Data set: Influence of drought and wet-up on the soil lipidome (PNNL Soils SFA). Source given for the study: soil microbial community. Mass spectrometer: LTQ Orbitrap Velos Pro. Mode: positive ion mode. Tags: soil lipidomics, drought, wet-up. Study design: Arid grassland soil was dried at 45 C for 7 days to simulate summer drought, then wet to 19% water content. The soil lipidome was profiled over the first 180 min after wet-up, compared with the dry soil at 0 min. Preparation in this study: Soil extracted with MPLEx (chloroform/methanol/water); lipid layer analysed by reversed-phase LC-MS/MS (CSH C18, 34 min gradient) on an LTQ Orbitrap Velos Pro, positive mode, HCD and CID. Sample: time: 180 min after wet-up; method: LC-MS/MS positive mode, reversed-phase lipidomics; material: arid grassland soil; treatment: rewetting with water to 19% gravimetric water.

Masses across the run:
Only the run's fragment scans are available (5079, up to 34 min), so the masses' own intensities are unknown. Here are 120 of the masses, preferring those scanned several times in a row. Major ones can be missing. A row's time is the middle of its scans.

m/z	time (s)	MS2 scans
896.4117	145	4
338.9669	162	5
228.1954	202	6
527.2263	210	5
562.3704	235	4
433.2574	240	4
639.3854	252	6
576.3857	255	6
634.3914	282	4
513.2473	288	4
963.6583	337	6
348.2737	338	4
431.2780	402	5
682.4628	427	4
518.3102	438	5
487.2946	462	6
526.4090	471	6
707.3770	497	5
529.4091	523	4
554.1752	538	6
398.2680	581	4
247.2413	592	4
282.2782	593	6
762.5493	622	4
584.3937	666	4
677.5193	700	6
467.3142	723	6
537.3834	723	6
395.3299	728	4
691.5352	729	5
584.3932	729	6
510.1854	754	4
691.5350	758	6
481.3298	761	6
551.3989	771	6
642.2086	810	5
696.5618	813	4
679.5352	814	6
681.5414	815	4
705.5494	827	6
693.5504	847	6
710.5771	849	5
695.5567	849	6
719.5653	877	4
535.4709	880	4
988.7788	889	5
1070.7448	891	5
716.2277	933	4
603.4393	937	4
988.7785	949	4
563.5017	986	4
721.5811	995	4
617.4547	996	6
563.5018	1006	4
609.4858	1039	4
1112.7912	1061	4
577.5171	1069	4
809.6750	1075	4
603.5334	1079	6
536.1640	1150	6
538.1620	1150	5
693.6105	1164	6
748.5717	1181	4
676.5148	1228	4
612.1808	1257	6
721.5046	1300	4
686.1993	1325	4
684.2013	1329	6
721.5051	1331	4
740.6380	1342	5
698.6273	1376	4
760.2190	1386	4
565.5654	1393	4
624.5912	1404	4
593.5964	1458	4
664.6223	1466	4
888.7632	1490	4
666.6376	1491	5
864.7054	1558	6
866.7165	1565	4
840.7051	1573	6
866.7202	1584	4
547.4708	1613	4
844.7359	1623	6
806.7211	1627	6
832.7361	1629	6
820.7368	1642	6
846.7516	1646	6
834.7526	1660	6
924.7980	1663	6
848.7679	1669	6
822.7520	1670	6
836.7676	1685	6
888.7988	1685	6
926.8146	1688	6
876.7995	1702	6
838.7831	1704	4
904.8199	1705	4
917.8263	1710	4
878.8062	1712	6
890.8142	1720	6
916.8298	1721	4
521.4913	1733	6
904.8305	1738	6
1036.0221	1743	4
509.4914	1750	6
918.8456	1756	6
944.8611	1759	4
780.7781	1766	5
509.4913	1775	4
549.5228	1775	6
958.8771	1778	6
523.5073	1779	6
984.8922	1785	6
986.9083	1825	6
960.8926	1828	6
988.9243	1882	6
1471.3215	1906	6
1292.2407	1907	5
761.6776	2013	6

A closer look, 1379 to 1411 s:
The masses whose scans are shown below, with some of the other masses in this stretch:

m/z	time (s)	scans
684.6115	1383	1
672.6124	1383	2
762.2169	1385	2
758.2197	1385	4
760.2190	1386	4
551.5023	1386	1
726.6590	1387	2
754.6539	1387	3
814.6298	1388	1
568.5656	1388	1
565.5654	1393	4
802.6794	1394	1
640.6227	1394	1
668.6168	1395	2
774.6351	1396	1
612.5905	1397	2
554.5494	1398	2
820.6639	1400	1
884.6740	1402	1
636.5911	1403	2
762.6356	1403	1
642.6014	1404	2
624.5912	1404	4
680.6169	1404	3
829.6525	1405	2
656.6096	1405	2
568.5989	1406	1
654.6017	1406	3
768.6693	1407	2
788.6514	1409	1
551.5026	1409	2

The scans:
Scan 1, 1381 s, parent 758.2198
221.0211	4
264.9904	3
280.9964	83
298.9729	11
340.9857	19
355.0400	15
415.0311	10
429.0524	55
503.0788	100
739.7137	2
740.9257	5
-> Likely siloxane background ion. This scan alone may not settle the call. (p = 0.93)

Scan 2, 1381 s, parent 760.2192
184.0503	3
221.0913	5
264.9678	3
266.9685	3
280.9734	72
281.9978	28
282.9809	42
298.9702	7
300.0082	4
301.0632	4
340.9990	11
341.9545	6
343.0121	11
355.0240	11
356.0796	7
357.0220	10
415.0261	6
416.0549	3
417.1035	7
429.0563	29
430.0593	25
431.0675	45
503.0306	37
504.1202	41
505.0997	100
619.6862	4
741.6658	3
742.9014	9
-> Likely siloxane background ion. This scan alone may not settle the call. (p = 0.93)

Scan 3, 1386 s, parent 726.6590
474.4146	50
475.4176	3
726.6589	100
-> Ion formula C44H88NO6+; adduct and structure open. (p = 0.96)

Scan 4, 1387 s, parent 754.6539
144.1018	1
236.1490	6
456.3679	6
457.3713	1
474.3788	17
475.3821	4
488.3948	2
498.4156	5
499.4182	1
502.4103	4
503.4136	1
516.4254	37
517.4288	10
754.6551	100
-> Fragments: 516.4254 C29H58NO6+, 474.3788 C26H52NO6+, 456.3679 C26H50NO5+, 236.1490 C10H22NO5+. Level 3: DGTS 35:0 | C45H87NO7 | [M+H]+. Sum composition; the individual chains are not resolved.

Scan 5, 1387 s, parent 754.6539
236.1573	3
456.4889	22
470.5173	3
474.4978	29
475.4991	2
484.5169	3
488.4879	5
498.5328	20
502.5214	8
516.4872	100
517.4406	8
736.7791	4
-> Ion formula C45H88NO7+; adduct and structure open. (p = 0.98) Class: Glycerolipids. This scan alone may not settle the call.

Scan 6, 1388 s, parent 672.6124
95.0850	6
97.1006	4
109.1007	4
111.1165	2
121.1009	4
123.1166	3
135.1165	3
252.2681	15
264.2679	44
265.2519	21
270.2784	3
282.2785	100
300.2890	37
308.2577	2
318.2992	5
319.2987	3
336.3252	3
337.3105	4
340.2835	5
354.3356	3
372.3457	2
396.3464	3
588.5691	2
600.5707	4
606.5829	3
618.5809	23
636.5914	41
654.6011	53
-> Precursor loses H2O to 654.6011, 2 H2O to 636.5914, 3 H2O to 618.5809. Fragments: 654.6011 C40H80NO5+, 636.5914 C40H78NO4+, 282.2785 C18H36NO+, 264.2679 C18H34N+. Tentatively the lipid Cer 40:0;O5 (C40H81NO6, [M+H]+). (p = 0.68)

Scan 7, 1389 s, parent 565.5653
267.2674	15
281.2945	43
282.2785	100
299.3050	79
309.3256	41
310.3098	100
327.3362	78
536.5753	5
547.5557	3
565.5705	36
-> Likely N-[2-(hexadecanoylamino)ethyl]octadecanamide, CCCCCCCCCCCCCCCCCC(=O)NCCNC(=O)CCCCCCCCCCCCCCC or a close isomer (C36H72N2O2, [M+H]+). (p = 0.73) Class: Fatty Acyls.

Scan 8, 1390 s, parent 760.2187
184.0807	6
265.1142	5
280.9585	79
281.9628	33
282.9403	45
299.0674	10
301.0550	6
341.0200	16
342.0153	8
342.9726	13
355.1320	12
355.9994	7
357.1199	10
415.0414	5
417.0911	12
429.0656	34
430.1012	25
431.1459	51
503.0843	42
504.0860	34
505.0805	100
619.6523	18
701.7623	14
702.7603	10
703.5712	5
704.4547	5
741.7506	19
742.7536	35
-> Likely siloxane background ion. This scan alone may not settle the call. (p = 0.93)

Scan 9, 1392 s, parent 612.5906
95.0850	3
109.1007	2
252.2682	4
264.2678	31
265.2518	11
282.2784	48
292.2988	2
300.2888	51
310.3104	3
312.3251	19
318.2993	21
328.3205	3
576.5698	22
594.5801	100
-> Fragments: 594.5801 C38H76NO3+, 576.5698 C38H74NO2+, 318.2993 C18H40NO3+, 300.2888 C18H38NO2+, 282.2784 C18H36NO+, 264.2678 C18H34N+. Likely formula C38H77NO4 ([M+H]+, ion C38H78NO4+). (p = 1.00) Class: Sphingolipids.

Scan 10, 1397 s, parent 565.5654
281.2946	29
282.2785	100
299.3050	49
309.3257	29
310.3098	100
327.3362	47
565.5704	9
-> Assigned ions: 310.3098 C20H40NO+, 282.2785 C18H36NO+. Likely N-[2-(hexadecanoylamino)ethyl]octadecanamide, CCCCCCCCCCCCCCCCCC(=O)NCCNC(=O)CCCCCCCCCCCCCCC or a close isomer (C36H72N2O2, [M+H]+). (p = 0.73) Class: Fatty Acyls.

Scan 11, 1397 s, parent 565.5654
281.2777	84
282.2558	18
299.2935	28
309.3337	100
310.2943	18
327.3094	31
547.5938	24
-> Ion formula C36H73N2O2+; adduct and structure open. This scan alone may not settle the call. Some main peaks are unassigned, so the spectrum may be mixed.

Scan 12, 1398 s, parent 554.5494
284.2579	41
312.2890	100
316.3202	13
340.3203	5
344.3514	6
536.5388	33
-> Precursor loses H2O to 536.5388. Peaks explained: 312.2890 C19H38NO2+, 284.2579 C17H34NO2+. Tentatively the lipid Cer 35:0;O2 (C35H71NO3, [M+H]+). (p = 0.66)

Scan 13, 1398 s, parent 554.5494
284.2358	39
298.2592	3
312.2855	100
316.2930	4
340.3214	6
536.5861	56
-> Ion formula probably C35H72NO3+. Some main peaks are unassigned, so the spectrum may be mixed.

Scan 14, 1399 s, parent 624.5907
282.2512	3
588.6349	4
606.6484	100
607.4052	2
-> Ion formula probably C39H78NO4+. Some main peaks are unassigned, so the spectrum may be mixed.

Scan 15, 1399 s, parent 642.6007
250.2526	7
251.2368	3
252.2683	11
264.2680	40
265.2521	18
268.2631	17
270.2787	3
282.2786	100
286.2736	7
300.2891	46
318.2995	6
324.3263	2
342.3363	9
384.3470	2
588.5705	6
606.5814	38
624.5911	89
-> Assigned ions: 624.5911 C39H78NO4+, 300.2891 C18H38NO2+, 282.2786 C18H36NO+, 264.2680 C18H34N+. Lipid Cer 39:0;O4 (C39H79NO5, [M+H]+); chains and positions are not fixed. (p = 0.92)

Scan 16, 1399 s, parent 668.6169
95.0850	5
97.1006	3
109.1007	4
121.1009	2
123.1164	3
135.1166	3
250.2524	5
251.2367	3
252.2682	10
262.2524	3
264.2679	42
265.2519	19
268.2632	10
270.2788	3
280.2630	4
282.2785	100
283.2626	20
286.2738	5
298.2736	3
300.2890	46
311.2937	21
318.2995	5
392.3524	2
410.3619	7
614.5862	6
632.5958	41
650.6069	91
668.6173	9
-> Assigned ions: 650.6069 C41H80NO4+, 632.5958 C41H78NO3+, 311.2937 C20H39O2+, 300.2890 C18H38NO2+, 282.2785 C18H36NO+, 264.2679 C18H34N+. Lipid Cer 41:1;O4 (C41H81NO5, [M+H]+); chains and positions are not fixed. (p = 0.98)

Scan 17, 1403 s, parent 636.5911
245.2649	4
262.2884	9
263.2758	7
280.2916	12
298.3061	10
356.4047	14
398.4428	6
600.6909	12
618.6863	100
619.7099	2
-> Ion formula C40H78NO4+; adduct and structure open. This scan alone may not settle the call. Some main peaks are unassigned, so the spectrum may be mixed.

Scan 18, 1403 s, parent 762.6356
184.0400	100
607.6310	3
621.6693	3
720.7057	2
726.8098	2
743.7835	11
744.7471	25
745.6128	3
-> Ion formula probably C43H89NO7P+. This scan alone may not settle the call.

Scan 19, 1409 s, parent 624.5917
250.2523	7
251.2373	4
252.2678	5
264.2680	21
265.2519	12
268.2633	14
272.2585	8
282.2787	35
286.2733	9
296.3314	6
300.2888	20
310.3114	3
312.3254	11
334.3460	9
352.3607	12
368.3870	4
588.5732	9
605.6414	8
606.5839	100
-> Elutes with scan 15, and together they fit one molecule, C39H79NO5, as [M+H]+ there and [M+H-H2O]+ here. The ion is then C39H78NO4+.

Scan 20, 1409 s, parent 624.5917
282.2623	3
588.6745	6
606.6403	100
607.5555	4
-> Elutes with scan 15, and the two masses fit one molecule, C39H79NO5, as [M+H]+ there and [M+H-H2O]+ here. The ion is then C39H78NO4+.

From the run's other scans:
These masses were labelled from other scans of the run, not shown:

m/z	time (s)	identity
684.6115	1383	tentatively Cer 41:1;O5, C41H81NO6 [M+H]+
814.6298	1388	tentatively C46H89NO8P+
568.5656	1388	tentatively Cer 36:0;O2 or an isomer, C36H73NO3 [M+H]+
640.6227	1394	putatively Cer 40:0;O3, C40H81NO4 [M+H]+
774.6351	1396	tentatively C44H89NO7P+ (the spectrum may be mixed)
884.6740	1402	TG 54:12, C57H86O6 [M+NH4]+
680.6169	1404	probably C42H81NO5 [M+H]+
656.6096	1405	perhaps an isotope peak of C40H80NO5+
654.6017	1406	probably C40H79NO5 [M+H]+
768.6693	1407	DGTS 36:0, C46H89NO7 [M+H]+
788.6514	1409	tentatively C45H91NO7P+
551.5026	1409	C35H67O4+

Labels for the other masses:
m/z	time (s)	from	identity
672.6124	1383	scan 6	tentatively Cer 40:0;O5, C40H81NO6 [M+H]+
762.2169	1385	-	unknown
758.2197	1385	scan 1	probably a siloxane background ion
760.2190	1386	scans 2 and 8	probably a siloxane background ion
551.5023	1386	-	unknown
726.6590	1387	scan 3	C44H88NO6+
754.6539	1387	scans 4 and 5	DGTS 35:0, C45H87NO7 [M+H]+
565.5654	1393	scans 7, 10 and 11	likely N-[2-(hexadecanoylamino)ethyl]octadecanamide or an isomer, C36H72N2O2 [M+H]+, usually a lab contaminant
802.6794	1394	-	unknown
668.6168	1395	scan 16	Cer 41:1;O4, C41H81NO5 [M+H]+
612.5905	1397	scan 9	probably C38H77NO4 [M+H]+
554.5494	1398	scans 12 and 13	tentatively Cer 35:0;O2, C35H71NO3 [M+H]+
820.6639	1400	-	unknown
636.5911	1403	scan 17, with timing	probably [M+H-H2O]+ of the molecule that gives 654.6017 (C40H79NO5)
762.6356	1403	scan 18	tentatively C43H89NO7P+
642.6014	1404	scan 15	Cer 39:0;O4, C39H79NO5 [M+H]+
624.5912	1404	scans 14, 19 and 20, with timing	probably [M+H-H2O]+ of the molecule that gives 642.6014 (Cer 39:0;O4)
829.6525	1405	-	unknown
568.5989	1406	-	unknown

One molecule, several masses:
- At 1404 s, 2 masses probably come from one molecule, Cer 39:0;O4 (C39H79NO5): 642.6014 [M+H]+ and 624.5912 [M+H-H2O]+.
- At 1406 s, 2 masses probably come from one molecule, C40H79NO5: 654.6017 [M+H]+ and 636.5911 [M+H-H2O]+.